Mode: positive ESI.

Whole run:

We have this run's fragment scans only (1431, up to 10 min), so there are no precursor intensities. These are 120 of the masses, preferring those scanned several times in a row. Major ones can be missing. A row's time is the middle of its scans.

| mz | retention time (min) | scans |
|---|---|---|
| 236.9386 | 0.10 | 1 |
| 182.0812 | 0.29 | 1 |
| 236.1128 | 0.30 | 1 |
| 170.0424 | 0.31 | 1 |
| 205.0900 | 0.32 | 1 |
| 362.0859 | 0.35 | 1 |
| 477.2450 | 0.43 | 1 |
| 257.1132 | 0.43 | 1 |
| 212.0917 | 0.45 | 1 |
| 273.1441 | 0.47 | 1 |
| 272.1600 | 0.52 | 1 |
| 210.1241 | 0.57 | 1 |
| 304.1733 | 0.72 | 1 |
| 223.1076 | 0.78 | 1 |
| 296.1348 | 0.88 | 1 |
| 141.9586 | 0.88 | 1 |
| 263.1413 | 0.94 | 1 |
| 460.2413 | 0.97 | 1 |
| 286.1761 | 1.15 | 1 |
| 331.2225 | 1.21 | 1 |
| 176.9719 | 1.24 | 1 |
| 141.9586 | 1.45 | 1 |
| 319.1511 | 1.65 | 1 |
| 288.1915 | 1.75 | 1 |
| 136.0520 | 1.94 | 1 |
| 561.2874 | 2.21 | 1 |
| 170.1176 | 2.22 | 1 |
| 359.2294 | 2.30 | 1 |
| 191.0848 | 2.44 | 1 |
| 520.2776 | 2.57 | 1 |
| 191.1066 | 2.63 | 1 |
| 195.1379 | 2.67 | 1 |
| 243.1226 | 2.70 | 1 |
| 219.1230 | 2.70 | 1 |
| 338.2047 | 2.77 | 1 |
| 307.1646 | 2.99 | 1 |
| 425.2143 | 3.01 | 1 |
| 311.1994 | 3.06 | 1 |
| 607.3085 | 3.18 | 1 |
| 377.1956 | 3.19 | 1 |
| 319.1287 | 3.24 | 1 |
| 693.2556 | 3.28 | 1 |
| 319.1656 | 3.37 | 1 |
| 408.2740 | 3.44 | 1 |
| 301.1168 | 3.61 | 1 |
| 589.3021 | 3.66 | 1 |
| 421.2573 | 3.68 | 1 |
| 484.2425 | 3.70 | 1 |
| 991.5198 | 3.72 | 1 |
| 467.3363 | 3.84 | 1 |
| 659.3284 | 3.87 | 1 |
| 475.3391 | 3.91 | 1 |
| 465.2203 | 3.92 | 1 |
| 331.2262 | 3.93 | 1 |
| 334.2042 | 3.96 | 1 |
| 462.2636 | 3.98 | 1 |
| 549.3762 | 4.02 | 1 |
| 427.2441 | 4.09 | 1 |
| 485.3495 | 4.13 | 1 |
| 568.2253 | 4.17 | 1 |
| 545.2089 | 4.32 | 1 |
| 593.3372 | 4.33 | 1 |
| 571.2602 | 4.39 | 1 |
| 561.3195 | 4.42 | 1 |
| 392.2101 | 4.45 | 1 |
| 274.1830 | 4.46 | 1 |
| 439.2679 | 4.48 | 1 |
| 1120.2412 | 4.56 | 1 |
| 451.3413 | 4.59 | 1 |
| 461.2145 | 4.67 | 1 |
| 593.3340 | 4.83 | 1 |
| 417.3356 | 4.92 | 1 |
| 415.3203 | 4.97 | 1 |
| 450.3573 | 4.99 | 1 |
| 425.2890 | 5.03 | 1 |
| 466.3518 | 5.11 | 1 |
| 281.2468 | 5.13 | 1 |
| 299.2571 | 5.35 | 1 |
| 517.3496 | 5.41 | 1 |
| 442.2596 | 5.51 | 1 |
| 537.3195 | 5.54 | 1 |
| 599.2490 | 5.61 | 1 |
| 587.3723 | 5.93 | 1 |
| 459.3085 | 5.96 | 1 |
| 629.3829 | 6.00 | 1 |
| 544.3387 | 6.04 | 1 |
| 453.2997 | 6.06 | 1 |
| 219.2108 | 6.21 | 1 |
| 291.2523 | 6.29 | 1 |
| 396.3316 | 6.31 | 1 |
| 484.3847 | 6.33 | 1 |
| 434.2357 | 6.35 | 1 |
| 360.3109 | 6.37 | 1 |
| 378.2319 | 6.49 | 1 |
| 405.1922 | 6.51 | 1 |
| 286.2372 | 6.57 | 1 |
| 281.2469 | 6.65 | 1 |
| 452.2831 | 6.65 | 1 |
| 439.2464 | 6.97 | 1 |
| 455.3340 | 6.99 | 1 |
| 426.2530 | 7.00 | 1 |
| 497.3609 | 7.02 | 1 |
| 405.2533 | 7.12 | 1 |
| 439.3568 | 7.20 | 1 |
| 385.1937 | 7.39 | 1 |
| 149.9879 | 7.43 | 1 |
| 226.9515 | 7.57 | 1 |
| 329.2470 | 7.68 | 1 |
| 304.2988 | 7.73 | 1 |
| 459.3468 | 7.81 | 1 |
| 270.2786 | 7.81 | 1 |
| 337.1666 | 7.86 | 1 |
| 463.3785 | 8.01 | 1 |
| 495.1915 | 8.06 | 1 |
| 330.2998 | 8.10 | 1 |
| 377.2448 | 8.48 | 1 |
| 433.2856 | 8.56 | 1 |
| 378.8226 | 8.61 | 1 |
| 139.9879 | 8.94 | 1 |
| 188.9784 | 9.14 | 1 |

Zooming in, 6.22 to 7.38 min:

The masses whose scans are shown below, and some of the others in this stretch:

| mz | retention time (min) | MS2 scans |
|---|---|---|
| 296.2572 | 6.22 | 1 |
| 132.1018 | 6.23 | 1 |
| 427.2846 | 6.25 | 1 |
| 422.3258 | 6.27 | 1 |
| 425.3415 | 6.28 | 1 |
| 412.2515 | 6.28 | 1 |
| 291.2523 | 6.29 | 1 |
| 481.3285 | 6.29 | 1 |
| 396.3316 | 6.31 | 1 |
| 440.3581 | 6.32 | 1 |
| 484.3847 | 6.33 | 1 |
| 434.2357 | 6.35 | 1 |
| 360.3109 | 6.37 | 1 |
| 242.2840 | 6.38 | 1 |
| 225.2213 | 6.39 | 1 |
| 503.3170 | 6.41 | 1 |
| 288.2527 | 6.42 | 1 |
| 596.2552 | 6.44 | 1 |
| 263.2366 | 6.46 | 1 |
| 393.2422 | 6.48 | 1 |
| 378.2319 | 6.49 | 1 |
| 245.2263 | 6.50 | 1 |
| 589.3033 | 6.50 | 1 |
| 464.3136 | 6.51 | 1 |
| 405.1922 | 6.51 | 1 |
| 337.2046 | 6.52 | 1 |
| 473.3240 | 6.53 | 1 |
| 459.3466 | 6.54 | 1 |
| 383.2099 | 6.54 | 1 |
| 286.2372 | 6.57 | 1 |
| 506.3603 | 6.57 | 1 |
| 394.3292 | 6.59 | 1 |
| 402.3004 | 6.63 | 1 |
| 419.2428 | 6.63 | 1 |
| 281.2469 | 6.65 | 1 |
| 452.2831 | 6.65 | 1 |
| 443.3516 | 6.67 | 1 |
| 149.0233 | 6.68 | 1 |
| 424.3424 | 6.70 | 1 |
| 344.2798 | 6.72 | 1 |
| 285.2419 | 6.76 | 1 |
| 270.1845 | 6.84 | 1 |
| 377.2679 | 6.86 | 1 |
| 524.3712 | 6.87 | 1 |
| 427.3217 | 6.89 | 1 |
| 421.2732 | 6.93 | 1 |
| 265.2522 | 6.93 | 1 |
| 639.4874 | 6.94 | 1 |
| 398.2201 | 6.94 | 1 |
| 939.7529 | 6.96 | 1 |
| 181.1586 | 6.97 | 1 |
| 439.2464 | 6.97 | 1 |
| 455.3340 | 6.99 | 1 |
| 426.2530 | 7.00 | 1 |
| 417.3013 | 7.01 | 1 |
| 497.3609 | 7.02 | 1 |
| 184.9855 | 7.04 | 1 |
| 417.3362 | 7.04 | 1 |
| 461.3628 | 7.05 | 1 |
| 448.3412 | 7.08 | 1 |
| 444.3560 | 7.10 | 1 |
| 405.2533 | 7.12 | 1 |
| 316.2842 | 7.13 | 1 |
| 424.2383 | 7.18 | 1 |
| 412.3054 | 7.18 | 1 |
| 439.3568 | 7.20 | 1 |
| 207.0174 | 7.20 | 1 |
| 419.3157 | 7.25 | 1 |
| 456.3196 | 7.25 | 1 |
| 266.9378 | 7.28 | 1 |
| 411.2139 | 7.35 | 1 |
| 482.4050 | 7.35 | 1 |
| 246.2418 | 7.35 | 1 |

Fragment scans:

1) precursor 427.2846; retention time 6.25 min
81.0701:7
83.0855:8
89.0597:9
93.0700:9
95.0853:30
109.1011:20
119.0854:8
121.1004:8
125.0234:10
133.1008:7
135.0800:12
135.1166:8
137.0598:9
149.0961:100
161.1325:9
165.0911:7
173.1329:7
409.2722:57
Best ion formula, uncertain: C27H39O4+.
Assigned peaks: 81.0701 C6H9+; 83.0855 C6H11+; 93.0700 C7H9+; 95.0853 C7H11+; 109.1011 C8H13+; 119.0854 C9H11+; 121.1004 C9H13+; 125.0234 C6H5O3+; 133.1008 C10H13+; 135.0800 C9H11O+; 135.1166 C10H15+; 137.0598 C8H9O2+; 149.0961 C10H13O+; 161.1325 C12H17+; 165.0911 C10H13O2+; 173.1329 C13H17+; 409.2722 C27H37O3+ (H2O lost)

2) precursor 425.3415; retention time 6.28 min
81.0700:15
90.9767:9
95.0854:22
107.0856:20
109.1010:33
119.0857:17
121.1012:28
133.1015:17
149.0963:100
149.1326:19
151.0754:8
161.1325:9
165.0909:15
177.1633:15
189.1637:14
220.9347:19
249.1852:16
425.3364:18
The ion is C29H45O2+.
Assigned peaks: 81.0700 C6H9+; 95.0854 C7H11+; 107.0856 C8H11+; 109.1010 C8H13+; 119.0857 C9H11+; 121.1012 C9H13+; 133.1015 C10H13+; 149.0963 C10H13O+; 149.1326 C11H17+; 151.0754 C9H11O2+; 161.1325 C12H17+; 165.0909 C10H13O2+; 177.1633 C13H21+; 189.1637 C14H21+; 249.1852 C16H25O2+ (C13H20 lost)

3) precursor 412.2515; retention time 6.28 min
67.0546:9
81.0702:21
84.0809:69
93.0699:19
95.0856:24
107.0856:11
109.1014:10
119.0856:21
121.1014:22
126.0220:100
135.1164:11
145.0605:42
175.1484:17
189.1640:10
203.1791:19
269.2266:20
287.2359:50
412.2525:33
Level 3: C22H37NO4S | [M+H]+ | FA 20:4 amide of taurine or isomer. The chain is known only by its carbons and double bonds.
Assigned peaks: 67.0546 C5H7+; 81.0702 C6H9+; 93.0699 C7H9+; 95.0856 C7H11+; 107.0856 C8H11+; 109.1014 C8H13+; 119.0856 C9H11+; 121.1014 C9H13+; 126.0220 C2H8NO3S+; 135.1164 C10H15+; 175.1484 C13H19+; 189.1640 C14H21+; 203.1791 C15H23+; 269.2266 C20H29+; 287.2359 C20H31O+ (C2H7NO3S lost); 412.2525 precursor

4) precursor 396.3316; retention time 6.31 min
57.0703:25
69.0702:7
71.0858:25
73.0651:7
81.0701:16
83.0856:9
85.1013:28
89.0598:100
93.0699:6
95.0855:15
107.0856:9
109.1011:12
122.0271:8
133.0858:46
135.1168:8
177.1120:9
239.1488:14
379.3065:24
C20H46NO6+; most likely C20H42O6 as [M+NH4]+. No structure assigned. Likely class: Organooxygen compounds.
Assigned peaks: 57.0703 C4H9+; 69.0702 C5H9+; 71.0858 C5H11+; 73.0651 C4H9O+; 81.0701 C6H9+; 83.0856 C6H11+; 85.1013 C6H13+; 89.0598 C4H9O2+; 93.0699 C7H9+; 95.0855 C7H11+; 107.0856 C8H11+; 109.1011 C8H13+; 133.0858 C6H13O3+; 135.1168 C10H15+; 177.1120 C8H17O4+; 239.1488 C10H23O6+ (C10H23N lost); 379.3065 C20H43O6+ (NH3 lost)
Ranked candidates for C20H42O6 [M+NH4]+: 0.52 2-[2-[2-[2-(2-decoxyethoxy)ethoxy]ethoxy]ethoxy]ethanol, CCCCCCCCCCOCCOCCOCCOCCOCCO; 0.06 CCCCC(C)CCCCOCCOCCOCCOCCOCCO; 0.05 CCCCCCC(C)CCOCCOCCOCCOCCOCCO; 0.04 CC(C)CCCCCCCOCCOCCOCCOCCOCCO; 0.04 CCCCCC(C)CCCOCCOCCOCCOCCOCCO; 0.29 other

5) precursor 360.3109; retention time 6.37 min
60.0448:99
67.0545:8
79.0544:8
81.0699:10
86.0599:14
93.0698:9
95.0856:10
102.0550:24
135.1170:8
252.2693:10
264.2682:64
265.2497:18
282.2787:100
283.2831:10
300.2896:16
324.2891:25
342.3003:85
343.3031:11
Cer 20:0;O3, C20H41NO4, [M+H]+ (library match).
Assigned peaks: 60.0448 C2H6NO+; 67.0545 C5H7+; 79.0544 C6H7+; 81.0699 C6H9+; 86.0599 C4H8NO+; 93.0698 C7H9+; 95.0856 C7H11+; 102.0550 C4H8NO2+; 135.1170 C10H15+; 252.2693 C17H34N+ (C3H8O4 lost); 264.2682 C18H34N+; 282.2787 C18H36NO+ (C2H6O3 lost); 300.2896 C18H38NO2+ (C2H4O2 lost); 324.2891 C20H38NO2+ (2 H2O lost); 342.3003 C20H40NO3+ (H2O lost)

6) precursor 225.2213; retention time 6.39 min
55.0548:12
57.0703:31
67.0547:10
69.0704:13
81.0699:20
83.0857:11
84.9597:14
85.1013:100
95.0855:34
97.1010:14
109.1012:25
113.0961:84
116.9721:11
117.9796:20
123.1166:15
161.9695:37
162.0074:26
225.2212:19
The ion is C15H29O+.
Assigned peaks: 55.0548 C4H7+ (C11H22O lost); 57.0703 C4H9+ (C11H20O lost); 67.0547 C5H7+ (C10H22O lost); 69.0704 C5H9+ (C10H20O lost); 81.0699 C6H9+ (C9H20O lost); 83.0857 C6H11+ (C9H18O lost); 85.1013 C6H13+ (C9H16O lost); 95.0855 C7H11+ (C8H18O lost); 97.1010 C7H13+ (C8H16O lost); 109.1012 C8H13+ (C7H16O lost); 113.0961 C7H13O+ (C8H16 lost); 123.1166 C9H15+ (C6H14O lost); 225.2212 precursor

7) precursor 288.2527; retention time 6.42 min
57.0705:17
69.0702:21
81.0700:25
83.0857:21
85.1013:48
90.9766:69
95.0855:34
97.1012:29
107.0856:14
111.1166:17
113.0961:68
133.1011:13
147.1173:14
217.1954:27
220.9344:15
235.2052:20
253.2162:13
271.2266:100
C16H34NO3+; most likely C16H30O3 as [M+NH4]+. No structure assigned.
Assigned peaks: 57.0705 C4H9+; 69.0702 C5H9+; 81.0700 C6H9+; 83.0857 C6H11+; 85.1013 C6H13+; 95.0855 C7H11+; 97.1012 C7H13+ (C9H21NO3 lost); 107.0856 C8H11+; 111.1166 C8H15+ (C8H19NO3 lost); 113.0961 C7H13O+ (C9H21NO2 lost); 133.1011 C10H13+; 147.1173 C11H15+; 217.1954 C16H25+; 235.2052 C16H27O+ (2 H2O + NH3 lost); 253.2162 C16H29O2+ (H2O + NH3 lost); 271.2266 C16H31O3+ (NH3 lost)

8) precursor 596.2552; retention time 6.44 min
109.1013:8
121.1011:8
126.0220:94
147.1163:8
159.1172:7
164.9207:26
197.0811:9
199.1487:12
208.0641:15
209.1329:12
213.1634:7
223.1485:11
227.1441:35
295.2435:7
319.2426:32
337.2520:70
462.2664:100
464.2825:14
[M+H]+ of C26H45NO10S2; a weak lead is 3-Sulfocholyltaurine, CC(CCC(=O)NCCS(=O)(=O)O)C1CCC2C3C(O)CC4CC(OS(=O)(=O)O)CCC4(C)C3CC(O)C12C or something close to it.
Assigned peaks: 109.1013 C8H13+; 121.1011 C9H13+; 126.0220 C2H8NO3S+; 147.1163 C11H15+; 159.1172 C12H15+; 197.0811 C10H13O4+; 199.1487 C15H19+; 208.0641 C7H14NO4S+; 209.1329 C16H17+; 213.1634 C16H21+; 223.1485 C17H19+; 227.1441 C16H19O+; 295.2435 C22H31+; 319.2426 C24H31+; 337.2520 C24H33O+
Ranked candidates for C26H45NO10S2 [M+H]+: 0.21 3-Sulfocholyltaurine, CC(CCC(=O)NCCS(=O)(=O)O)C1CCC2C3C(O)CC4CC(OS(=O)(=O)O)CCC4(C)C3CC(O)C12C; 0.05 CC(CCC(=O)NCCS(=O)(=O)O)C1CCC2C3C(OS(=O)(=O)O)CC4CC(O)CCC4(C)C3CC(O)C12C; 0.04 CC(CCC(=O)NCCS(=O)(=O)O)C1CCC2C3C(O)CC4CC(O)CCC4(C)C3CC(OS(=O)(=O)O)C12C (in silico); 0.03 CC(CCC(=O)NCCS(=O)(=O)O)C1CCC2C3C(OS(=O)(=O)O)C(O)C4CC(O)CCC4(C)C3CCC12C; 0.67 other

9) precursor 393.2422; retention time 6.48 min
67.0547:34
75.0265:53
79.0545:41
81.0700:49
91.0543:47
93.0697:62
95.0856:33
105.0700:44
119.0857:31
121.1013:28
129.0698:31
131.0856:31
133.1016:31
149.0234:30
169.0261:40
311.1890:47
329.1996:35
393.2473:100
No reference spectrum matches. Formula candidates: C18H37N2O5S+ 0.09. By mass alone: 133.1016 C10H13+, 131.0856 C10H11+, 129.0698 C10H9+, 121.1013 C9H13+, 119.0857 C9H11+, 105.0700 C8H9+, 95.0856 C7H11+, 93.0697 C7H9+, 91.0543 C7H7+, 81.0700 C6H9+, 79.0545 C6H7+, 67.0547 C5H7+.

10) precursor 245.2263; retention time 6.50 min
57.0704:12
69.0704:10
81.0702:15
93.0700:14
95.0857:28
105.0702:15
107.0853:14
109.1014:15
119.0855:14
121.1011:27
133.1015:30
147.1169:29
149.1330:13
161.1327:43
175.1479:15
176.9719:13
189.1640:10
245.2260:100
The ion is C18H29+.
Assigned peaks: 57.0704 C4H9+ (C14H20 lost); 69.0704 C5H9+ (C13H20 lost); 81.0702 C6H9+ (C12H20 lost); 93.0700 C7H9+ (C11H20 lost); 95.0857 C7H11+ (C11H18 lost); 105.0702 C8H9+ (C10H20 lost); 107.0853 C8H11+ (C10H18 lost); 109.1014 C8H13+ (C10H16 lost); 119.0855 C9H11+ (C9H18 lost); 121.1011 C9H13+ (C9H16 lost); 133.1015 C10H13+ (C8H16 lost); 147.1169 C11H15+ (C7H14 lost); 149.1330 C11H17+ (C7H12 lost); 161.1327 C12H17+ (C6H12 lost); 175.1479 C13H19+ (C5H10 lost); 189.1640 C14H21+ (C4H8 lost); 245.2260 precursor

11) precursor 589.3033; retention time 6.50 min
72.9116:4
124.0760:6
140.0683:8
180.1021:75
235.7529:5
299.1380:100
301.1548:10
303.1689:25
The ion is C33H41N4O6+. Likely class: Tetrapyrroles and derivatives.
Assigned peaks: 124.0760 C7H10NO+; 180.1021 C10H14NO2+; 299.1380 C17H19N2O3+; 301.1548 C17H21N2O3+; 303.1689 C17H23N2O3+

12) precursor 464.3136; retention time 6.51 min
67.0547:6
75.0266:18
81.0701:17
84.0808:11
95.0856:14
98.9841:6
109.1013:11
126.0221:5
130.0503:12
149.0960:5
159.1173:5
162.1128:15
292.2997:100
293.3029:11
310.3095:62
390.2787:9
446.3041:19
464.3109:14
Level 3: C23H46NO6P | [M+H]+ | LPE O-18:2 or isomer. The chain is known only by its carbons and double bonds.
Assigned peaks: 81.0701 C6H9+; 84.0808 C5H10N+; 95.0856 C7H11+; 98.9841 H4O4P+; 109.1013 C8H13+; 292.2997 C20H38N+ (C3H9O6P lost); 310.3095 C20H40NO+ (C3H7O5P lost); 390.2787 C20H41NO4P+ (C3H6O2 lost); 464.3109 precursor

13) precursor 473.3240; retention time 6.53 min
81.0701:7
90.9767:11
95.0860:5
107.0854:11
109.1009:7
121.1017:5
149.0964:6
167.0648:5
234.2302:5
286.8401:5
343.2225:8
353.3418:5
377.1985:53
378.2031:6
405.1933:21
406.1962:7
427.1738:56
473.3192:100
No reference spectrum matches. No formula scored well. By mass alone: 149.0964 C10H13O+, 121.1017 C9H13+, 109.1009 C8H13+, 107.0854 C8H11+, 95.0860 C7H11+, 81.0701 C6H9+.

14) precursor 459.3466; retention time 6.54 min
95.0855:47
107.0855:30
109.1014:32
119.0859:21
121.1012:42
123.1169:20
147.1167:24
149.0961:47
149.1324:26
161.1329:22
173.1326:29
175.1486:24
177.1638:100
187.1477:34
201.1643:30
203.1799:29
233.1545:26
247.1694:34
C29H47O4+; most likely C29H46O4 as [M+H]+. No structure assigned.
Assigned peaks: 95.0855 C7H11+; 107.0855 C8H11+; 109.1014 C8H13+; 119.0859 C9H11+; 121.1012 C9H13+; 123.1169 C9H15+; 147.1167 C11H15+; 149.0961 C10H13O+; 149.1324 C11H17+; 161.1329 C12H17+; 173.1326 C13H17+; 175.1486 C13H19+; 177.1638 C13H21+; 187.1477 C14H19+; 201.1643 C15H21+; 203.1799 C15H23+; 233.1545 C15H21O2+; 247.1694 C16H23O2+

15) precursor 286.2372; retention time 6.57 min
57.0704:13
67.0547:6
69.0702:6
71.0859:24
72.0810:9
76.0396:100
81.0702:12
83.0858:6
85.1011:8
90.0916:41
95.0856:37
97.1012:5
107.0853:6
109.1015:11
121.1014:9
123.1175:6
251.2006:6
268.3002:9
C16H31NO3, [M+H]+: Gly-C14:0 or an isomer (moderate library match). CCCCCCCCCCCCCC(=O)NCC(=O)O Branching and double-bond position are not determined by this spectrum.
Assigned peaks: 57.0704 C4H9+; 67.0547 C5H7+; 69.0702 C5H9+; 71.0859 C5H11+; 76.0396 C2H6NO2+; 81.0702 C6H9+; 83.0858 C6H11+; 85.1011 C6H13+; 95.0856 C7H11+ (C9H21NO3 lost); 97.1012 C7H13+ (C9H19NO3 lost); 109.1015 C8H13+ (C8H19NO3 lost); 123.1175 C9H15+ (C7H17NO3 lost)

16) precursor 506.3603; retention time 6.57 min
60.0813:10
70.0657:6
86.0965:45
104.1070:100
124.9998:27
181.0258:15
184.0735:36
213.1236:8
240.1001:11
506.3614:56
Lipid LPC O-18:2 (C26H52NO6P, [M+H]+); chains and positions are not fixed.
Assigned peaks: 60.0813 C3H10N+; 70.0657 C4H8N+; 86.0965 C5H12N+; 104.1070 C5H14NO+; 124.9998 C2H6O4P+; 181.0258 C5H10O5P+; 184.0735 C5H15NO4P+; 240.1001 C8H19NO5P+; 506.3614 precursor

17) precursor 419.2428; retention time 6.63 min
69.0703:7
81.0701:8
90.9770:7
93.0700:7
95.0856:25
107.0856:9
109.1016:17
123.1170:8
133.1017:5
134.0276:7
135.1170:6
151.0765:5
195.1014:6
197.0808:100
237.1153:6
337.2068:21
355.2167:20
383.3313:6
The ion is C24H35O6+. Likely class: Prenol lipids.
Assigned peaks: 69.0703 C5H9+; 81.0701 C6H9+; 93.0700 C7H9+; 95.0856 C7H11+; 107.0856 C8H11+; 109.1016 C8H13+; 123.1170 C9H15+; 133.1017 C10H13+; 135.1170 C10H15+; 195.1014 C11H15O3+; 197.0808 C10H13O4+

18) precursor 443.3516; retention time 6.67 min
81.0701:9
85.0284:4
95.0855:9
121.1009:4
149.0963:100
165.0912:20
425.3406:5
The ion is C29H47O3+.
Assigned peaks: 81.0701 C6H9+; 85.0284 C4H5O2+; 95.0855 C7H11+; 121.1009 C9H13+; 149.0963 C10H13O+; 165.0912 C10H13O2+; 425.3406 C29H45O2+ (H2O lost)

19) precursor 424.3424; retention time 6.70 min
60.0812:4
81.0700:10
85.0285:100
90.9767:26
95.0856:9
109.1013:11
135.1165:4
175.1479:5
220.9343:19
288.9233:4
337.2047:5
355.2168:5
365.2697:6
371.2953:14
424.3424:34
acylcarnitine; CAR 18:2; C25H45NO4; [M+H]+.
Assigned peaks: 60.0812 C3H10N+; 81.0700 C6H9+; 85.0285 C4H5O2+; 95.0856 C7H11+; 109.1013 C8H13+; 135.1165 C10H15+; 175.1479 C13H19+; 365.2697 C22H37O4+ (C3H9N lost); 371.2953 C25H39O2+ (2 H2O + NH3 lost); 424.3424 precursor

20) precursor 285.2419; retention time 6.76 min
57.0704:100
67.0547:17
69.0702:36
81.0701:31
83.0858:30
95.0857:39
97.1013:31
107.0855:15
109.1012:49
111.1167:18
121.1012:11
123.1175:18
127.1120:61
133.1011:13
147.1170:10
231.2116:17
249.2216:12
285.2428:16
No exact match. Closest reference: FA 18:2;O ([M+H]+ 297.2424), shifted by -12.0000 (-C). That gives C17H32O3 ([M+H]+). Treat the relationship as a lead only.
Assigned peaks: 57.0704 C4H9+; 67.0547 C5H7+; 69.0702 C5H9+; 81.0701 C6H9+; 83.0858 C6H11+; 95.0857 C7H11+ (C10H22O3 lost); 97.1013 C7H13+ (C10H20O3 lost); 107.0855 C8H11+; 109.1012 C8H13+ (C9H20O3 lost); 111.1167 C8H15+ (C9H18O3 lost); 121.1012 C9H13+; 123.1175 C9H15+ (C8H18O3 lost); 127.1120 C8H15O+ (C9H18O2 lost); 133.1011 C10H13+; 147.1170 C11H15+; 231.2116 C17H27+ (3 H2O lost); 249.2216 C17H29O+ (2 H2O lost); 285.2428 precursor

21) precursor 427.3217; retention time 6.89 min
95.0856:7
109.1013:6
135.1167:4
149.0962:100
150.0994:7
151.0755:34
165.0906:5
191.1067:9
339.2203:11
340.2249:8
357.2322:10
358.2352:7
The ion is C28H43O3+. Likely class: Prenol lipids. This scan alone may not settle the call.
Assigned peaks: 95.0856 C7H11+; 109.1013 C8H13+; 135.1167 C10H15+; 149.0962 C10H13O+; 151.0755 C9H11O2+; 165.0906 C10H13O2+; 191.1067 C12H15O2+
Ranked candidates for C28H42O3 [M+H]+: 0.11 13'-Hydroxy-gamma-tocotrienol, CC(=CCCC(C)=CCCC(C)=CCCC1(C)CCc2cc(O)c(C)c(C)c2O1)CO; 0.89 other

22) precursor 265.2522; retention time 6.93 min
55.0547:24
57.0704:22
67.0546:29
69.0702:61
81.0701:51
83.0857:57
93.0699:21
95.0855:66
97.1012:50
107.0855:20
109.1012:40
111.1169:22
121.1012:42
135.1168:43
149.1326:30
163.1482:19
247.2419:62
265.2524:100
The ion is C18H33O+.
Assigned peaks: 55.0547 C4H7+; 57.0704 C4H9+; 67.0546 C5H7+ (C13H26O lost); 69.0702 C5H9+ (C13H24O lost); 81.0701 C6H9+ (C12H24O lost); 83.0857 C6H11+ (C12H22O lost); 93.0699 C7H9+ (C11H24O lost); 95.0855 C7H11+ (C11H22O lost); 97.1012 C7H13+ (C11H20O lost); 107.0855 C8H11+ (C10H22O lost); 109.1012 C8H13+ (C10H20O lost); 111.1169 C8H15+ (C10H18O lost); 121.1012 C9H13+ (C9H20O lost); 135.1168 C10H15+ (C8H18O lost); 149.1326 C11H17+ (C7H16O lost); 163.1482 C12H19+ (C6H14O lost); 247.2419 C18H31+ (H2O lost); 265.2524 precursor

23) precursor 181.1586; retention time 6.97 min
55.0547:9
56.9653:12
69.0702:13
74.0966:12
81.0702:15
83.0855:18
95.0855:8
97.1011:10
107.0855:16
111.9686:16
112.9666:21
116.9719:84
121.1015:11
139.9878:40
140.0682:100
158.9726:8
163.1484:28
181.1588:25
The ion is C12H21O+. This scan alone may not settle the call. Some main peaks are unassigned, so the spectrum may be mixed.

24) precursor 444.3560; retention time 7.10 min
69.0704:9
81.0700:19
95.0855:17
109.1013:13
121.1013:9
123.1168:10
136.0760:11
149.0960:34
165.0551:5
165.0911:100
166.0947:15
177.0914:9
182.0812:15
Best ion formula, uncertain: C29H47O3+. What was isolated is the M+1 isotope of that ion.

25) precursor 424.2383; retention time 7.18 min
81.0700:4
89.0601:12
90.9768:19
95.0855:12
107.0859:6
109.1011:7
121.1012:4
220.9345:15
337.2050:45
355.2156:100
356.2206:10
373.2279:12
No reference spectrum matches. No formula scored well. By mass alone: 109.1011 C8H13+, 107.0859 C8H11+, 95.0855 C7H11+, 89.0601 C4H9O2+.

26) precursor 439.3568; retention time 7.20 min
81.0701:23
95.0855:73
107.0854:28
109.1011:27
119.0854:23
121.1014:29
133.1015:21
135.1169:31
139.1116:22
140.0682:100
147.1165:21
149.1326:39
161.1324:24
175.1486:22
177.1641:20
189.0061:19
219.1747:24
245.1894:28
The ion is C30H47O2+.
Assigned peaks: 81.0701 C6H9+; 95.0855 C7H11+; 107.0854 C8H11+; 109.1011 C8H13+; 119.0854 C9H11+; 121.1014 C9H13+; 133.1015 C10H13+; 135.1169 C10H15+; 139.1116 C9H15O+; 147.1165 C11H15+; 149.1326 C11H17+; 161.1324 C12H17+; 175.1486 C13H19+; 177.1641 C13H21+; 219.1747 C15H23O+; 245.1894 C17H25O+ (C13H22O lost)

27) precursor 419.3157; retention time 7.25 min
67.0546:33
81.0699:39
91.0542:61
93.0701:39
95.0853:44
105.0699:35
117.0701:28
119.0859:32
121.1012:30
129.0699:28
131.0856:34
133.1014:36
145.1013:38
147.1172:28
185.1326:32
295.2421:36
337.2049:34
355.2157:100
C26H43O4+; most likely C26H42O4 as [M+H]+. No structure assigned.
Assigned peaks: 67.0546 C5H7+; 81.0699 C6H9+; 91.0542 C7H7+; 93.0701 C7H9+; 95.0853 C7H11+; 105.0699 C8H9+; 117.0701 C9H9+; 119.0859 C9H11+; 121.1012 C9H13+; 129.0699 C10H9+; 131.0856 C10H11+; 133.1014 C10H13+; 145.1013 C11H13+; 147.1172 C11H15+; 185.1326 C14H17+
Ranked candidates for C26H42O4 [M+H]+: 0.29 CCC=CCC=CCC=CCC=CCC=CCC=CCC(COCC(O)CO)OC; 0.71 other

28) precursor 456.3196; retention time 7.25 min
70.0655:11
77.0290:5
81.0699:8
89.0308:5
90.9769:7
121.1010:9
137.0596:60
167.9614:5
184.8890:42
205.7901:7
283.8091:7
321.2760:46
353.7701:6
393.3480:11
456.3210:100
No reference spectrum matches. No formula scored well. By mass alone: 121.1010 C9H13+, 81.0699 C6H9+, 70.0655 C4H8N+.

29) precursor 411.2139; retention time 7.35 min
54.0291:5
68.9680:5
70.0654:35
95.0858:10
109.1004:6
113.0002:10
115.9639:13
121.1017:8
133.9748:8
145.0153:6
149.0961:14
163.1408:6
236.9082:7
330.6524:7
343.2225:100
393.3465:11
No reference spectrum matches. No formula scored well. By mass alone: 121.1017 C9H13+, 109.1004 C8H13+, 95.0858 C7H11+, 70.0654 C4H8N+.

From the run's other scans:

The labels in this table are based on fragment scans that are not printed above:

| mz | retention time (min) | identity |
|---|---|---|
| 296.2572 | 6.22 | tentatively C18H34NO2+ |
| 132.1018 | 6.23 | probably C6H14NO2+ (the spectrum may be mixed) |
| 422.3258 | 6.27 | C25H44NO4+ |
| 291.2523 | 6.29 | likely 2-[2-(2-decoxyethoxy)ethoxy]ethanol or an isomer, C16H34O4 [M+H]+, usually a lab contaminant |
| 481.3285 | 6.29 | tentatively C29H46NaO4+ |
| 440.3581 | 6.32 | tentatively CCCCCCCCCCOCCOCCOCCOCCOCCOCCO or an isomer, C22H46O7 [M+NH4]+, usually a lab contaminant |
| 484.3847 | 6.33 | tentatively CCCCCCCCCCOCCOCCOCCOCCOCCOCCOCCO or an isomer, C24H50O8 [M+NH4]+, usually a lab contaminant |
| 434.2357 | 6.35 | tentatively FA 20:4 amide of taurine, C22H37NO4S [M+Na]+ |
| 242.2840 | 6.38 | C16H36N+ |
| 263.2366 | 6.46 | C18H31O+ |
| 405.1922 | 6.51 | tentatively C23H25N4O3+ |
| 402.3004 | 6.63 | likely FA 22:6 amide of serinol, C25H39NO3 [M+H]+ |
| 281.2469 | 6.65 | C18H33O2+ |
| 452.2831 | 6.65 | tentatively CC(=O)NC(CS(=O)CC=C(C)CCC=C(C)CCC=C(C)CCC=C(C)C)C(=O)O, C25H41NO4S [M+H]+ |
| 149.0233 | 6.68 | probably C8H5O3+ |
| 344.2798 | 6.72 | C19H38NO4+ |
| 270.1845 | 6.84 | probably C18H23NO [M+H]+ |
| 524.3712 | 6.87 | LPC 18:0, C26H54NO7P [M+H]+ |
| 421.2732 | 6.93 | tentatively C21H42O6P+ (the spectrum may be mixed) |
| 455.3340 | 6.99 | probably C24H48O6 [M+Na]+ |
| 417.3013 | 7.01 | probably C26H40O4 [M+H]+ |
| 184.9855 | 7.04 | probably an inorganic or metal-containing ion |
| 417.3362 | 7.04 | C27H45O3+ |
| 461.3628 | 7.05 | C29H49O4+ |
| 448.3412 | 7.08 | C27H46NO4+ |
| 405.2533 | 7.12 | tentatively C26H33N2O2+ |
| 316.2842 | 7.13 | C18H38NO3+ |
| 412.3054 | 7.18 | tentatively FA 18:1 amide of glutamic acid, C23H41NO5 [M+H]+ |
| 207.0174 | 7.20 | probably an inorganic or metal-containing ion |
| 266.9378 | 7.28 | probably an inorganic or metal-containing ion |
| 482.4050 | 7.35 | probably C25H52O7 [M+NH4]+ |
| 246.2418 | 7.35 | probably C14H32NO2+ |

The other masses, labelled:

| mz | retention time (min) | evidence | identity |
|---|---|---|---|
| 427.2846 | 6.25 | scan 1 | tentatively C27H39O4+ |
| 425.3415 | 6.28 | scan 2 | C29H45O2+ |
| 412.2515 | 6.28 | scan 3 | tentatively FA 20:4 amide of taurine or an isomer, C22H37NO4S [M+H]+ |
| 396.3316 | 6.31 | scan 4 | probably C20H42O6 [M+NH4]+ |
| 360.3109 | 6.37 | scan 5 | putatively Cer 20:0;O3, C20H41NO4 [M+H]+ |
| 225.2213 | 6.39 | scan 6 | C15H29O+ |
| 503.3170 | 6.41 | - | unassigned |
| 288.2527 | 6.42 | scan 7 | probably C16H30O3 [M+NH4]+ |
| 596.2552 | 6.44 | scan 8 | tentatively 3-Sulfocholyltaurine or an isomer, C26H45NO10S2 [M+H]+ |
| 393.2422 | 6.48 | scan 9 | unassigned |
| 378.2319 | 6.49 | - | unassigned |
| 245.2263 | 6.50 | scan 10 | C18H29+ |
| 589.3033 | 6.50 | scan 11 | C33H41N4O6+ |
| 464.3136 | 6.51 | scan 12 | tentatively LPE O-18:2 or an isomer, C23H46NO6P [M+H]+ |
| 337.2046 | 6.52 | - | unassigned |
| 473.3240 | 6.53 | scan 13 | unassigned |
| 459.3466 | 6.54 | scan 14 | probably C29H46O4 [M+H]+ |
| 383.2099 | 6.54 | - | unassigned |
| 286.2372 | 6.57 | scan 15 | tentatively Gly-C14:0 or an isomer, C16H31NO3 [M+H]+ |
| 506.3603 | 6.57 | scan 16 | LPC O-18:2, C26H52NO6P [M+H]+ |
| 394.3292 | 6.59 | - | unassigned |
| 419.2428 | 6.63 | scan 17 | C24H35O6+ |
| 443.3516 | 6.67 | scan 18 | C29H47O3+ |
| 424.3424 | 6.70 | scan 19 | CAR 18:2, C25H45NO4 [M+H]+ |
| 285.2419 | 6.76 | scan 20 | probably C17H32O3 [M+H]+ |
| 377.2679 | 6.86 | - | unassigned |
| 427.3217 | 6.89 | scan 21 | probably C28H43O3+ |
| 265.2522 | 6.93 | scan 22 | C18H33O+ |
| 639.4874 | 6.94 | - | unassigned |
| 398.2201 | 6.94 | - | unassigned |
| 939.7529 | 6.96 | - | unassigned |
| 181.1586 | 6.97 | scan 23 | probably C12H21O+ (the spectrum may be mixed) |
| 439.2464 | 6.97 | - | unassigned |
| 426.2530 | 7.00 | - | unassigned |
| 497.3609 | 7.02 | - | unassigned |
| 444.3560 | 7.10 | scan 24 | perhaps an isotope peak of C29H47O3+ |
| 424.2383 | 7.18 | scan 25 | unassigned |
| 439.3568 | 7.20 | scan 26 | C30H47O2+ |
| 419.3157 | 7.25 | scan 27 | probably C26H42O4 [M+H]+ |
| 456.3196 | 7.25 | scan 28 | unassigned |
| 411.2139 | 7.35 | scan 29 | unassigned |